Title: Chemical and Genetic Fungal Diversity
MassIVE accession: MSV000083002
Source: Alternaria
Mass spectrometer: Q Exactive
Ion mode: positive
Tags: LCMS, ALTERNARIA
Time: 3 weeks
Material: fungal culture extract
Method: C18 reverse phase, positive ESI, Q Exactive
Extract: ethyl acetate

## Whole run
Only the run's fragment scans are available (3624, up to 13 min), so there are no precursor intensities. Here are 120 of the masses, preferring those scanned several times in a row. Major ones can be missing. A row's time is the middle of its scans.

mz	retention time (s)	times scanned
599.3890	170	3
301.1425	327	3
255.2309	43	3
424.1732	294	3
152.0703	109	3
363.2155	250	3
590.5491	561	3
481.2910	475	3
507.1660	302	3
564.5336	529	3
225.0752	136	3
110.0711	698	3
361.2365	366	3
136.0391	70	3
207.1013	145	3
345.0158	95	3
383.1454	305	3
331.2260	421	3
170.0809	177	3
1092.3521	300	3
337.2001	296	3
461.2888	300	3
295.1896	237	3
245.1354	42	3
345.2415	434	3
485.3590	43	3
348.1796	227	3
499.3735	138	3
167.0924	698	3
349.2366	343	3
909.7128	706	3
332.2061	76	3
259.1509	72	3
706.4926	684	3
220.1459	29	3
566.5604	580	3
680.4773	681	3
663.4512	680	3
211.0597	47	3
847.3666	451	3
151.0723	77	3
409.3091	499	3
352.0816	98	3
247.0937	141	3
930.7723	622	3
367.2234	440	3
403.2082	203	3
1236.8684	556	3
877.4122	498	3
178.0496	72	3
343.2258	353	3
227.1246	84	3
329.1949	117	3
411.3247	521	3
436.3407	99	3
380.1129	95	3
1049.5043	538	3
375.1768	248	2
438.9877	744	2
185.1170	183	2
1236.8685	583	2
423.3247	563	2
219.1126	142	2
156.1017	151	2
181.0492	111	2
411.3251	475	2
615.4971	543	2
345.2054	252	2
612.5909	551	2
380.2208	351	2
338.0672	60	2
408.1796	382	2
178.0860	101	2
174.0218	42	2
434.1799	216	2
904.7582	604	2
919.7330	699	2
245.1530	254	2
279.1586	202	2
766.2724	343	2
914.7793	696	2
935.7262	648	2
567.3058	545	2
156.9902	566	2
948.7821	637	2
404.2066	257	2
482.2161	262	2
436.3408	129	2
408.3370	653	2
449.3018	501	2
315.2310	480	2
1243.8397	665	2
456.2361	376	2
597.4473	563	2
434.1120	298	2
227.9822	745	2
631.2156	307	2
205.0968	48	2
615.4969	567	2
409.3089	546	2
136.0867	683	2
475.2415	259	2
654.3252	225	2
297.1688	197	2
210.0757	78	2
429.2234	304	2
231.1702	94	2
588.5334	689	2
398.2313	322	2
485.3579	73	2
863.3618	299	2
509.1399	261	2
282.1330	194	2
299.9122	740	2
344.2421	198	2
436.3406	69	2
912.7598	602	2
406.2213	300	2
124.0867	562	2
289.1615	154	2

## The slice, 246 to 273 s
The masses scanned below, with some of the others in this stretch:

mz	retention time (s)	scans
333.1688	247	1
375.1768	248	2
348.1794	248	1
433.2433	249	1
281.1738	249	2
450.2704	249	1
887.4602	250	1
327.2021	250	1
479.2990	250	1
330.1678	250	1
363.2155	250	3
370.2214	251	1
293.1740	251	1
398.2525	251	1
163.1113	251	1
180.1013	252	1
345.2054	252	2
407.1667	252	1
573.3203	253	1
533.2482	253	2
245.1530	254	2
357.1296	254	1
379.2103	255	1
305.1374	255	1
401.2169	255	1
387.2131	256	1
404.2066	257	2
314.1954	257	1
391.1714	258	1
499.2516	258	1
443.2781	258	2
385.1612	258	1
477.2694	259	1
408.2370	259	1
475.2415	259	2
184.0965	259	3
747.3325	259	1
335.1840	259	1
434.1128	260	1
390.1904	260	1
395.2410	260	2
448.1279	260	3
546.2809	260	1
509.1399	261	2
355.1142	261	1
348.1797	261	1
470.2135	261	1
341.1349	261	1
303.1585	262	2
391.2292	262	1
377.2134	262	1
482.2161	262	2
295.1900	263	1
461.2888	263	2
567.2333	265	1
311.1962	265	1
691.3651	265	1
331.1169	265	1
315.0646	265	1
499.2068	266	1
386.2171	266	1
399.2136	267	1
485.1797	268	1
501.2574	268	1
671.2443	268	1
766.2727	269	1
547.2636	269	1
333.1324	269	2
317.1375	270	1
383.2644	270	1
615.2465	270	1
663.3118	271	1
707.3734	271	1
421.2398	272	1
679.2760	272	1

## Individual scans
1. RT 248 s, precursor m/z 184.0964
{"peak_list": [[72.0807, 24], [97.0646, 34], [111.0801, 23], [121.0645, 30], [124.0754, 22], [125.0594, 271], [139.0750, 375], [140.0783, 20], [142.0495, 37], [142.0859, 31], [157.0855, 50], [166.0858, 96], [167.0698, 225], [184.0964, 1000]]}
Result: Ion C9H14NO3+, likely [M+H]+ of C9H13NO3; structure open. (p = 0.93).
Candidates for C9H13NO3 [M+H]+, with the chance of each:
- 3-Aipta, CC(=O)C1=C(O)C(C(C)C)NC1=O (0.15)
- none of these (0.85)
Peak formulas, by exact mass:
- 72.0807 C4H10N+
- 97.0646 C6H9O+
- 111.0801 C7H11O+
- 121.0645 C8H9O+
- 124.0754 C7H10NO+
- 125.0594 C7H9O2+
- 139.0750 C8H11O2+
- 142.0495 C6H8NO3+
- 142.0859 C7H12NO2+
- 157.0855 C8H13O3+
- 166.0858 C9H12NO2+
- 167.0698 C9H11O3+
- 184.0964 precursor

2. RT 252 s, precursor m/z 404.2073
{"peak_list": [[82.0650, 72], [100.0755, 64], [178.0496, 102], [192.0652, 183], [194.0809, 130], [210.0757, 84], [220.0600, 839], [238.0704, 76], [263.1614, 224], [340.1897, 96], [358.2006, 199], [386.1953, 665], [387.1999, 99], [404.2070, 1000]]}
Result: Ion C22H30NO6+, likely [M+H]+ of C22H29NO6; structure open. (p = 0.97).
Peak formulas, by exact mass:
- 82.0650 C5H8N+
- 100.0755 C5H10NO+
- 178.0496 C9H8NO3+
- 192.0652 C10H10NO3+
- 194.0809 C10H12NO3+
- 210.0757 C10H12NO4+
- 220.0600 C11H10NO4+
- 238.0704 C11H12NO5+
- 340.1897 C21H26NO3+
- 358.2006 C21H28NO4+
- 386.1953 C22H28NO5+
- 404.2070 precursor

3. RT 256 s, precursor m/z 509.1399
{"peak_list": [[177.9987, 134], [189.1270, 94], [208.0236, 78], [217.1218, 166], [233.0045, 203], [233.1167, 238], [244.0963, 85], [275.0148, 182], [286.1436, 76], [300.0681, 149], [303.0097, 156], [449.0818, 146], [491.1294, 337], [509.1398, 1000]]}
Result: Ion C25H26NaO10+, likely [M+Na]+ of C25H26O10; structure open. A better scan would help confirm this. (p = 0.82).
Peak formulas, by exact mass:
- 189.1270 C13H17O+
- 217.1218 C14H17O2+
- 233.0045 C9H6NaO6+
- 233.1167 C14H17O3+
- 275.0148 C11H8NaO7+
- 303.0097 C12H8NaO8+
- 449.0818 C22H18NaO9+
- 491.1294 C25H24NaO9+
- 509.1398 precursor

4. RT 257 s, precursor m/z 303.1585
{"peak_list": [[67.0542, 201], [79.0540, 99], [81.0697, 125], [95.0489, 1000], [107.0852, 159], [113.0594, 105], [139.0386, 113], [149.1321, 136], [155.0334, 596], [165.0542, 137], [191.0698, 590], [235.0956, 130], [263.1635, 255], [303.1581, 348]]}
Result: Ion formula C18H23O4+; adduct and structure open. (p = 1.00).
Peak formulas, by exact mass:
- 67.0542 C5H7+
- 79.0540 C6H7+
- 81.0697 C6H9+
- 95.0489 C6H7O+
- 107.0852 C8H11+
- 113.0594 C6H9O2+
- 139.0386 C7H7O3+
- 149.1321 C11H17+
- 155.0334 C7H7O4+
- 165.0542 C9H9O3+
- 191.0698 C11H11O3+
- 235.0956 C13H15O4+
- 303.1581 precursor

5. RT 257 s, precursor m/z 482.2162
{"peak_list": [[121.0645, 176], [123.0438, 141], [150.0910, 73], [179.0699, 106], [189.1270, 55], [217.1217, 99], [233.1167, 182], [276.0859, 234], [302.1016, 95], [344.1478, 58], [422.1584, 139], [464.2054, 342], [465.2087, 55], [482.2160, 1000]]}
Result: Ion formula probably C27H32NO7+. (p = 0.87).
Peak formulas, by exact mass:
- 121.0645 C8H9O+
- 123.0438 C7H7O2+
- 150.0910 C9H12NO+
- 179.0699 C10H11O3+
- 189.1270 C13H17O+
- 217.1217 C14H17O2+
- 233.1167 C14H17O3+
- 276.0859 C14H14NO5+
- 302.1016 C16H16NO5+
- 344.1478 C19H22NO5+
- 422.1584 C24H24NO6+
- 464.2054 C27H30NO6+
- 482.2160 precursor

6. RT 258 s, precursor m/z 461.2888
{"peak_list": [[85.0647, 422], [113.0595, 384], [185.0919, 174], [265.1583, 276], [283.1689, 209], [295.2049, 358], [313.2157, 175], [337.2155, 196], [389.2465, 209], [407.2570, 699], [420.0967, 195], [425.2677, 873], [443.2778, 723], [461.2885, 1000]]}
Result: Ion C27H41O6+, likely [M+H]+ of C27H40O6; structure open. (p = 0.75).
Peak formulas, by exact mass:
- 85.0647 C5H9O+
- 113.0595 C6H9O2+
- 283.1689 C19H23O2+
- 295.2049 C21H27O+
- 313.2157 C21H29O2+
- 389.2465 C27H33O2+
- 407.2570 C27H35O3+
- 425.2677 C27H37O4+
- 443.2778 C27H39O5+
- 461.2885 precursor

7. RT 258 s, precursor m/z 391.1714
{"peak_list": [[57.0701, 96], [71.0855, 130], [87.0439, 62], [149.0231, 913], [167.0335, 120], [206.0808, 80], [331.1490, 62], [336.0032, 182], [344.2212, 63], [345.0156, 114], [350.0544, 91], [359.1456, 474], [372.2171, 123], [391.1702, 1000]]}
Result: Ion C19H28NaO7+, likely [M+Na]+ of C19H28O7; structure open. (p = 0.77).
Peak formulas, by exact mass:
- 57.0701 C4H9+
- 71.0855 C5H11+
- 87.0439 C4H7O2+
- 149.0231 C8H5O3+
- 167.0335 C8H7O4+
- 359.1456 C18H24NaO6+
- 391.1702 precursor

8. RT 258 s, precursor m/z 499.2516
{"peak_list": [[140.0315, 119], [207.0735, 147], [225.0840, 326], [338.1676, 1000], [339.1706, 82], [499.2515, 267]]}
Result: Ion formula probably C24H36N4NaO6+. (p = 0.54).
Peak formulas, by exact mass:
- 140.0315 C4H7NNaO3+
- 207.0735 C8H12N2NaO3+
- 225.0840 C8H14N2NaO4+
- 338.1676 C14H25N3NaO5+
- 499.2515 precursor

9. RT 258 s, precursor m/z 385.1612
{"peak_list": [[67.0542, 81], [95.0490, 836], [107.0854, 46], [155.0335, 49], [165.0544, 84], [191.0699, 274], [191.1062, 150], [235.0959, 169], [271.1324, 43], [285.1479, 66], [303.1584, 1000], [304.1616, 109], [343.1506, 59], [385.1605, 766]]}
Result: Ion C20H26NaO6+, likely [M+Na]+ of C20H26O6; structure open. (p = 0.94).
Peak formulas, by exact mass:
- 67.0542 C5H7+
- 95.0490 C6H7O+
- 107.0854 C8H11+
- 155.0335 C7H7O4+
- 165.0544 C9H9O3+
- 191.0699 C11H11O3+
- 191.1062 C12H15O2+
- 235.0959 C13H15O4+
- 271.1324 C17H19O3+
- 285.1479 C18H21O3+
- 303.1584 C18H23O4+
- 343.1506 C18H24NaO5+
- 385.1605 precursor

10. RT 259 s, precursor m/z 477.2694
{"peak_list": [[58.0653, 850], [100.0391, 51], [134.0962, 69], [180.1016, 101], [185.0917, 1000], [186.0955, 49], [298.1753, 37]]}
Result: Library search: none. Tentative formulas, best first: C24H37N4O6+ 0.44. Small ions: 134.0962 C9H12N+, 100.0391 C4H6NO2+, 58.0653 C3H8N+.

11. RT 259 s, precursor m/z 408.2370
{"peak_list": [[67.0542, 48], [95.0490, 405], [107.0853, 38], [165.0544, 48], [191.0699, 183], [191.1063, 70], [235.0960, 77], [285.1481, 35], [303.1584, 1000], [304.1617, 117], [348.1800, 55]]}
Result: Ion formula probably C22H34NO6+. (p = 0.78).
Peak formulas, by exact mass:
- 67.0542 C5H7+
- 95.0490 C6H7O+
- 165.0544 C9H9O3+
- 191.0699 C11H11O3+
- 191.1063 C12H15O2+
- 235.0960 C13H15O4+
- 303.1584 C18H23O4+
- 348.1800 C19H26NO5+

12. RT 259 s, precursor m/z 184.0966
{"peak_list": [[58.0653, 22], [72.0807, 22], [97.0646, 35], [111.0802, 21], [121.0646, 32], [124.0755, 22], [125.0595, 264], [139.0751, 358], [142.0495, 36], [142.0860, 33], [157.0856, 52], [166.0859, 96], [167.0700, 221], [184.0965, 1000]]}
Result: Ion C9H14NO3+, likely [M+H]+ of C9H13NO3; structure open. (p = 0.93).
Candidates for C9H13NO3 [M+H]+, with the chance of each:
- 3-Aipta, CC(=O)C1=C(O)C(C(C)C)NC1=O (0.15)
- none of these (0.85)
Peak formulas, by exact mass:
- 58.0653 C3H8N+
- 72.0807 C4H10N+
- 97.0646 C6H9O+
- 111.0802 C7H11O+
- 121.0646 C8H9O+
- 124.0755 C7H10NO+
- 125.0595 C7H9O2+
- 139.0751 C8H11O2+
- 142.0495 C6H8NO3+
- 142.0860 C7H12NO2+
- 157.0856 C8H13O3+
- 166.0859 C9H12NO2+
- 167.0700 C9H11O3+
- 184.0965 precursor

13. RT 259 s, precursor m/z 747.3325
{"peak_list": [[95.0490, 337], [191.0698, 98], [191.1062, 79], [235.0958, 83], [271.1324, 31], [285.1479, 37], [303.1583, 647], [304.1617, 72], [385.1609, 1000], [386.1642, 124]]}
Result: Elutes with scan 9, and the two masses fit one molecule, C20H26O6, as [M+Na]+ there and [2M+Na]+ here. From this scan alone: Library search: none. Tentative formulas, best first: C37H51N2O14+ 0.18. Small ions: 95.0490 C6H7O+.

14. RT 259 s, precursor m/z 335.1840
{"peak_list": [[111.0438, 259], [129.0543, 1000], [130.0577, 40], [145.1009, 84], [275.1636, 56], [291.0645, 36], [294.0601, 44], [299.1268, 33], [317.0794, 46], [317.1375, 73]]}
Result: Ion formula probably C19H27O5+. (p = 0.60).
Peak formulas, by exact mass:
- 111.0438 C6H7O2+
- 129.0543 C6H9O3+
- 145.1009 C11H13+
- 275.1636 C17H23O3+

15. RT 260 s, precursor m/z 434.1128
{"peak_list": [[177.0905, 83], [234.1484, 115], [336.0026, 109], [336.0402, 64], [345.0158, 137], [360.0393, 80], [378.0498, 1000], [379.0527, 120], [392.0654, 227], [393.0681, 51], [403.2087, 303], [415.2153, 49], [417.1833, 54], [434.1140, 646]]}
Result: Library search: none. Formula: undetermined. Precursor loses C3H6 to 392.0654, C4H8 to 378.0498.

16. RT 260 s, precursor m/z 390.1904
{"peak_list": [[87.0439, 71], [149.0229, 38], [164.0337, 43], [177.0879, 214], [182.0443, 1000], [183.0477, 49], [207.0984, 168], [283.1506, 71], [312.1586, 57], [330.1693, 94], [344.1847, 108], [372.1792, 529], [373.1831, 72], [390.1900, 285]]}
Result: Ion C21H28NO6+, likely [M+H]+ of C21H27NO6; structure open. (p = 0.92).
Peak formulas, by exact mass:
- 87.0439 C4H7O2+
- 164.0337 C8H6NO3+
- 182.0443 C8H8NO4+
- 312.1586 C19H22NO3+
- 330.1693 C19H24NO4+
- 344.1847 C20H26NO4+
- 372.1792 C21H26NO5+
- 390.1900 precursor

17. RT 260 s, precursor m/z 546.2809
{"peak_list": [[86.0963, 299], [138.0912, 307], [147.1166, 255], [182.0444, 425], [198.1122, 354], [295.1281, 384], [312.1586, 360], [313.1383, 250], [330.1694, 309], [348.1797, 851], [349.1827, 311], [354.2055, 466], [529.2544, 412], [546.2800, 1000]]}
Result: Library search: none. Tentative formulas, best first: C28H40N3O8+ 0.50. If right, neutral C28H39N3O8, [M+H]+. If C28H40N3O8+: fragments: 529.2544 C28H37N2O8+, 354.2055 C22H28NO3+, 348.1797 C19H26NO5+, 330.1694 C19H24NO4+, 313.1383 C14H21N2O6+, 312.1586 C19H22NO3+, 295.1281 C14H19N2O5+, 198.1122 C10H16NO3+, 182.0444 C8H8NO4+, 147.1166 C11H15+, 138.0912 C8H12NO+, 86.0963 C5H12N+. Precursor loses NH3 to 529.2544.

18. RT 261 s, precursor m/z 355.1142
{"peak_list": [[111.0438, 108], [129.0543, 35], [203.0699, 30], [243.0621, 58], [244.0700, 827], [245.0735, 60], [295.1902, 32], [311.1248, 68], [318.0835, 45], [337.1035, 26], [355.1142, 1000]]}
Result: Ion C18H20NaO6+, likely [M+Na]+ of C18H20O6; structure open. (p = 0.90).
Peak formulas, by exact mass:
- 111.0438 C6H7O2+
- 129.0543 C6H9O3+
- 243.0621 C12H12NaO4+
- 244.0700 C12H13NaO4+•
- 311.1248 C17H20NaO4+
- 355.1142 precursor

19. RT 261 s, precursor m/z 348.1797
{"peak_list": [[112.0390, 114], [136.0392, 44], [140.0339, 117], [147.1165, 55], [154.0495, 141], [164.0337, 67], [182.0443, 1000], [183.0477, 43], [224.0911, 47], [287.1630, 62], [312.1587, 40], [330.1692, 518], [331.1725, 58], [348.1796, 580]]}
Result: Ion formula C19H26NO5+; adduct and structure open. (p = 1.00).
Peak formulas, by exact mass:
- 112.0390 C5H6NO2+
- 136.0392 C7H6NO2+
- 140.0339 C6H6NO3+
- 147.1165 C11H15+
- 154.0495 C7H8NO3+
- 164.0337 C8H6NO3+
- 182.0443 C8H8NO4+
- 224.0911 C11H14NO4+
- 287.1630 C18H23O3+
- 312.1587 C19H22NO3+
- 330.1692 C19H24NO4+
- 348.1796 precursor

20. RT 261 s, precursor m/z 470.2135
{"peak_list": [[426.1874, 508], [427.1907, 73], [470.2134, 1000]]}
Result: Ion C24H33NNaO7+, likely [M+Na]+ of C24H33NO7; structure open. (p = 0.81).
Peak formulas, by exact mass:
- 426.1874 C22H29NNaO6+
- 470.2134 precursor

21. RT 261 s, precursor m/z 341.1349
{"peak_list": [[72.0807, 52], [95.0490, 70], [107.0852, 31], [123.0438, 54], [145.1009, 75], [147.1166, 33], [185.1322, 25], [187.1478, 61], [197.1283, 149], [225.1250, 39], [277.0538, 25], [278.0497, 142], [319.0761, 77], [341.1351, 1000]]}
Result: Ion C18H22NaO5+, likely [M+Na]+ of C18H22O5; structure open. A better scan would help confirm this. (p = 0.86).
Peak formulas, by exact mass:
- 95.0490 C6H7O+
- 107.0852 C8H11+
- 123.0438 C7H7O2+
- 145.1009 C11H13+
- 147.1166 C11H15+
- 185.1322 C14H17+
- 187.1478 C14H19+
- 225.1250 C14H18NaO+
- 341.1351 precursor

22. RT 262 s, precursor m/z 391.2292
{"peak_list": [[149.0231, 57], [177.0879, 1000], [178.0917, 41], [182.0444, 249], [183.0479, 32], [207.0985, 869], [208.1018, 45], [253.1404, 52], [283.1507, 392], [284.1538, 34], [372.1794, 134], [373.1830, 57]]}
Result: C15H30N6O6, [M+H]+: Hexa(methoxymethyl)melamine or an isomer (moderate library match). C(OC)N(COC)c1nc(N(COC)COC)nc(N(COC)COC)n1.
Peak formulas, by exact mass:
- 177.0879 C7H9N6+
- 207.0985 C8H11N6O+

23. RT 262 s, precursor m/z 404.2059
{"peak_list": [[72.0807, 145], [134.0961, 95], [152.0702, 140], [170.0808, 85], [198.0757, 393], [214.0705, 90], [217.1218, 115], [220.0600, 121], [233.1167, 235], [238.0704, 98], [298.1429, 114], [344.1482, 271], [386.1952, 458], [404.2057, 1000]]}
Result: Ion C22H30NO6+, likely [M+H]+ of C22H29NO6; structure open. (p = 0.93).
Peak formulas, by exact mass:
- 72.0807 C4H10N+
- 134.0961 C9H12N+
- 152.0702 C8H10NO2+
- 170.0808 C8H12NO3+
- 198.0757 C9H12NO4+
- 214.0705 C9H12NO5+
- 217.1218 C14H17O2+
- 220.0600 C11H10NO4+
- 233.1167 C14H17O3+
- 238.0704 C11H12NO5+
- 298.1429 C18H20NO3+
- 344.1482 C19H22NO5+
- 386.1952 C22H28NO5+
- 404.2057 precursor

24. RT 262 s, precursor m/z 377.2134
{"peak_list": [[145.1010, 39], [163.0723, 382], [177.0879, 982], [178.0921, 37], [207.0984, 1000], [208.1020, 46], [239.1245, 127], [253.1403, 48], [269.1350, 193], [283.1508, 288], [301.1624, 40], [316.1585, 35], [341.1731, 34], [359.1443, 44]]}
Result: Level 2: C14H28N6O6 | [M+H]+ | COCN(CO)c1nc(N(COC)COC)nc(N(COC)COC)n1.
Peak formulas, by exact mass:
- 163.0723 C6H7N6+
- 177.0879 C7H9N6+
- 207.0984 C8H11N6O+
- 283.1508 C11H19N6O3+

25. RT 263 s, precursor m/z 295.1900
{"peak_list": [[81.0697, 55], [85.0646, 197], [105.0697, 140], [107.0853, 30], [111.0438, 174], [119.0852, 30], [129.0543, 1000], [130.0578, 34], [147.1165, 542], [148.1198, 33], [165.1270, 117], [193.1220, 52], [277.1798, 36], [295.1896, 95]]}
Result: Ion formula C17H27O4+; adduct and structure open. (p = 0.99).
Peak formulas, by exact mass:
- 81.0697 C6H9+
- 85.0646 C5H9O+
- 105.0697 C8H9+
- 111.0438 C6H7O2+
- 129.0543 C6H9O3+
- 147.1165 C11H15+
- 165.1270 C11H17O+
- 193.1220 C12H17O2+
- 295.1896 precursor

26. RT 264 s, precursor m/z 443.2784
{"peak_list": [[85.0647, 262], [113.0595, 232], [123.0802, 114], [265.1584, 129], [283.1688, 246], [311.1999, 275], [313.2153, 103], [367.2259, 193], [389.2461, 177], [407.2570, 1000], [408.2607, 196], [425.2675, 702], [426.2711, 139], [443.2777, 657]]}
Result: Comes out with scan 6, and the two masses fit one molecule, C27H40O6, as [M+H]+ there and [M+H-H2O]+ here. So this ion is probably C27H39O5+.
Peak formulas, by exact mass:
- 85.0647 C5H9O+
- 113.0595 C6H9O2+
- 123.0802 C8H11O+
- 265.1584 C19H21O+
- 283.1688 C19H23O2+
- 311.1999 C21H27O2+
- 313.2153 C21H29O2+
- 367.2259 C24H31O3+
- 389.2461 C27H33O2+
- 407.2570 C27H35O3+
- 425.2675 C27H37O4+
- 443.2777 precursor

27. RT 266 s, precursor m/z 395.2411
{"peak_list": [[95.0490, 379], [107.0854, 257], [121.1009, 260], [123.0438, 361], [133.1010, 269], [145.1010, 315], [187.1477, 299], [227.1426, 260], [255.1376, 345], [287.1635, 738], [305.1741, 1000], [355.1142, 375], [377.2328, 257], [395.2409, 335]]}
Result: Ion formula probably C22H35O6+. (p = 0.58).
Peak formulas, by exact mass:
- 95.0490 C6H7O+
- 107.0854 C8H11+
- 121.1009 C9H13+
- 123.0438 C7H7O2+
- 133.1010 C10H13+
- 145.1010 C11H13+
- 187.1477 C14H19+
- 305.1741 C18H25O4+
- 377.2328 C22H33O5+
- 395.2409 precursor

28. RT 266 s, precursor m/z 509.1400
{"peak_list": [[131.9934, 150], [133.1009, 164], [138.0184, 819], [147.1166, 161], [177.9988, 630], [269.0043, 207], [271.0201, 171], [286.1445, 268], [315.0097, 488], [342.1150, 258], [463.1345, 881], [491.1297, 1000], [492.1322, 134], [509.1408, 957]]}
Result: Ion C25H26NaO10+, likely [M+Na]+ of C25H26O10; structure open. A better scan would help confirm this. (p = 0.78).
Peak formulas, by exact mass:
- 133.1009 C10H13+
- 147.1166 C11H15+
- 271.0201 C12H8NaO6+
- 315.0097 C13H8NaO8+
- 463.1345 C24H24NaO8+
- 491.1297 C25H24NaO9+
- 509.1408 precursor

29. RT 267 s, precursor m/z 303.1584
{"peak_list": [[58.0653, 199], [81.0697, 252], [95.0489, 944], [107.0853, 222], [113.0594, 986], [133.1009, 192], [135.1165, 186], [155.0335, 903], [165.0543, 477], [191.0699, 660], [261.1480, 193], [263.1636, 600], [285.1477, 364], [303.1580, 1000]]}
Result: Ion formula C18H23O4+; adduct and structure open. (p = 1.00).
Peak formulas, by exact mass:
- 81.0697 C6H9+
- 95.0489 C6H7O+
- 107.0853 C8H11+
- 113.0594 C6H9O2+
- 133.1009 C10H13+
- 135.1165 C10H15+
- 155.0335 C7H7O4+
- 165.0543 C9H9O3+
- 191.0699 C11H11O3+
- 261.1480 C16H21O3+
- 285.1477 C18H21O3+
- 303.1580 precursor

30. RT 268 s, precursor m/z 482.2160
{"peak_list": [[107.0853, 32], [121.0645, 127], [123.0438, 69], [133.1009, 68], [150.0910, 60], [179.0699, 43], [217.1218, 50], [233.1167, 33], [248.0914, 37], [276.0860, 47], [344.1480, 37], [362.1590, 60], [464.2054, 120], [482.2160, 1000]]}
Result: Ion C27H32NO7+, likely [M+H]+ of C27H31NO7; structure open. (p = 0.78).
Peak formulas, by exact mass:
- 107.0853 C8H11+
- 121.0645 C8H9O+
- 123.0438 C7H7O2+
- 133.1009 C10H13+
- 150.0910 C9H12NO+
- 179.0699 C10H11O3+
- 217.1218 C14H17O2+
- 233.1167 C14H17O3+
- 248.0914 C13H14NO4+
- 276.0860 C14H14NO5+
- 344.1480 C19H22NO5+
- 362.1590 C19H24NO6+
- 464.2054 C27H30NO6+
- 482.2160 precursor

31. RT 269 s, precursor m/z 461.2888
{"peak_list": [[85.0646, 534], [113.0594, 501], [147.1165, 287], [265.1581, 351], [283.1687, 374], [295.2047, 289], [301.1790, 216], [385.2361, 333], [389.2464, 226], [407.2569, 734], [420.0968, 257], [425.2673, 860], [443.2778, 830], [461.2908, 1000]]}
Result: Ion formula C27H41O6+; adduct and structure open. (p = 1.00).
Peak formulas, by exact mass:
- 85.0646 C5H9O+
- 113.0594 C6H9O2+
- 147.1165 C11H15+
- 283.1687 C19H23O2+
- 295.2047 C21H27O+
- 301.1790 C19H25O3+
- 385.2361 C24H33O4+
- 389.2464 C27H33O2+
- 407.2569 C27H35O3+
- 425.2673 C27H37O4+
- 443.2778 C27H39O5+
- 461.2908 precursor

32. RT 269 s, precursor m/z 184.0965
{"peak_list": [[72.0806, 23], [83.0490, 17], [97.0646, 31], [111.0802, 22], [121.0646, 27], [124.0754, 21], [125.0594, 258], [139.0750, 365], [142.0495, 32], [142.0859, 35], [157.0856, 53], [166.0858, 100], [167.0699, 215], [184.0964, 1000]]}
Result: Ion C9H14NO3+, likely [M+H]+ of C9H13NO3; structure open. (p = 0.93).
Candidates for C9H13NO3 [M+H]+, with the chance of each:
- 3-Aipta, CC(=O)C1=C(O)C(C(C)C)NC1=O (0.15)
- none of these (0.85)
Peak formulas, by exact mass:
- 72.0806 C4H10N+
- 83.0490 C5H7O+
- 97.0646 C6H9O+
- 111.0802 C7H11O+
- 121.0646 C8H9O+
- 124.0754 C7H10NO+
- 125.0594 C7H9O2+
- 139.0750 C8H11O2+
- 142.0495 C6H8NO3+
- 142.0859 C7H12NO2+
- 157.0856 C8H13O3+
- 166.0858 C9H12NO2+
- 167.0699 C9H11O3+
- 184.0964 precursor

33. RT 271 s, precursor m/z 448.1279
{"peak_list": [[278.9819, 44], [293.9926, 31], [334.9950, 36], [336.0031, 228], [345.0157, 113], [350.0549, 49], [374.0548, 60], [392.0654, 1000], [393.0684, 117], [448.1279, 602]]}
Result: Reads as metal adduct ion. (p = 0.50)

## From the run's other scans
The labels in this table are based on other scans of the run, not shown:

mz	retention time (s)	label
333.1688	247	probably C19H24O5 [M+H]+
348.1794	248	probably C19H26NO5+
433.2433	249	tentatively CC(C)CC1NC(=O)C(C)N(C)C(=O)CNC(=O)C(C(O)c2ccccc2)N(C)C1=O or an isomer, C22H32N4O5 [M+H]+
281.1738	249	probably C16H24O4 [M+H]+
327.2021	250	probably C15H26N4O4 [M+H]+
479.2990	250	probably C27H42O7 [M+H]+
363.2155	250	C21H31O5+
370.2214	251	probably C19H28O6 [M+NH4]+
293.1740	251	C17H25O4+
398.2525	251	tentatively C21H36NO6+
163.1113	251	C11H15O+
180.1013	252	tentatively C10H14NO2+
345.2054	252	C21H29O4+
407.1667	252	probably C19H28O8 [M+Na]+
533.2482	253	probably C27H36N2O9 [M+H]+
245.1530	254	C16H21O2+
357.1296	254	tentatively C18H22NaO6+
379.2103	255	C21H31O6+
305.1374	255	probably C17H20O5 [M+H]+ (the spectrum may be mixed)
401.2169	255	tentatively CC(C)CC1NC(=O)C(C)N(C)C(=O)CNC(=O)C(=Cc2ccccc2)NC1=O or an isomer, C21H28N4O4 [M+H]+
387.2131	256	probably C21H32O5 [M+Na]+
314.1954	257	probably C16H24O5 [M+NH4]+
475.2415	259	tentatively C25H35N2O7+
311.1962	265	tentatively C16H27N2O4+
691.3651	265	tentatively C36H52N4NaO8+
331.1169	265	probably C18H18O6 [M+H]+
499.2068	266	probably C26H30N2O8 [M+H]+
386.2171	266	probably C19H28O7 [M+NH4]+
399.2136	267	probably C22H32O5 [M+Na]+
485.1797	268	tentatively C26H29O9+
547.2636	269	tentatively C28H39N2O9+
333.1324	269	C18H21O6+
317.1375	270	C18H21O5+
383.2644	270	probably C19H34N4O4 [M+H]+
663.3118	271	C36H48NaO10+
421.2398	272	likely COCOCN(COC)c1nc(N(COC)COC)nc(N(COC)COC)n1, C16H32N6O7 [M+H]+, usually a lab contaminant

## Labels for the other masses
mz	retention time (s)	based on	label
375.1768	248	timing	probably [M+Na]+ of the molecule that gives 370.2214 (C19H28O6)
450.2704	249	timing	probably [M+NH4]+ of the molecule that gives 433.2433 (C22H32N4O5)
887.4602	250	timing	probably [2M+Na]+ of the molecule that gives 433.2433 (C22H32N4O5)
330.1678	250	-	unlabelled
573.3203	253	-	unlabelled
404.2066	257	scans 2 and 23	probably C22H29NO6 [M+H]+
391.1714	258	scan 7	probably C19H28O7 [M+Na]+
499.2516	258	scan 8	tentatively C24H36N4NaO6+
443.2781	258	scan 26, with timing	probably [M+H-H2O]+ of the molecule that gives 461.2888 (C27H40O6)
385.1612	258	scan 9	probably C20H26O6 [M+Na]+
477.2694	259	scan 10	unlabelled
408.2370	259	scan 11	tentatively C22H34NO6+
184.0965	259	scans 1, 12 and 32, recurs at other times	probably C9H13NO3 [M+H]+ (perhaps background, or a peak's tail)
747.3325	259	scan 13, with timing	probably [2M+Na]+ of the molecule that gives 385.1612 (C20H26O6)
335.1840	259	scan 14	tentatively C19H27O5+
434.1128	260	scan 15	unlabelled
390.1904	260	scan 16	probably C21H27NO6 [M+H]+
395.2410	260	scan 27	tentatively C22H35O6+
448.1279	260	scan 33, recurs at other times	probably a metal adduct ion (perhaps background, or a peak's tail)
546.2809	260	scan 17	unlabelled
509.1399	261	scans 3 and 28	probably C25H26O10 [M+Na]+
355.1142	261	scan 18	probably C18H20O6 [M+Na]+
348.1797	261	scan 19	C19H26NO5+
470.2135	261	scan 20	probably C24H33NO7 [M+Na]+
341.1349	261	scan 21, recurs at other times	probably C18H22O5 [M+Na]+ (perhaps background, or a peak's tail)
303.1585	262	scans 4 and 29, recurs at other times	C18H23O4+ (perhaps background, or a peak's tail)
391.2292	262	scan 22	tentatively Hexa(methoxymethyl)melamine or an isomer, C15H30N6O6 [M+H]+, usually a lab contaminant
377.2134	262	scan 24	putatively COCN(CO)c1nc(N(COC)COC)nc(N(COC)COC)n1, C14H28N6O6 [M+H]+, usually a lab contaminant
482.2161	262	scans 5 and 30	probably C27H31NO7 [M+H]+
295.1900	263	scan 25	C17H27O4+
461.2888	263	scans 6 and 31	probably C27H40O6 [M+H]+
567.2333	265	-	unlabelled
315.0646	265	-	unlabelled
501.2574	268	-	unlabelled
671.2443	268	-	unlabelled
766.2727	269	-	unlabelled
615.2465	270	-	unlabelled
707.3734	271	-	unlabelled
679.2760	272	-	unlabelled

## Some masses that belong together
- At 249 s, 3 masses probably come from one molecule, tentatively CC(C)CC1NC(=O)C(C)N(C)C(=O)CNC(=O)C(C(O)c2ccccc2)N(C)C1=O or an isomer (C22H32N4O5): 433.2433 [M+H]+, 450.2704 [M+NH4]+ and 887.4602 [2M+Na]+.
- At 251 s, 2 masses probably come from one molecule, C19H28O6: 370.2214 [M+NH4]+ and 375.1768 [M+Na]+.
- At 258 s, 2 masses probably come from one molecule, C20H26O6: 385.1612 [M+Na]+ and 747.3325 [2M+Na]+.
- At 263 s, 2 masses probably come from one molecule, C27H40O6: 461.2888 [M+H]+ and 443.2781 [M+H-H2O]+.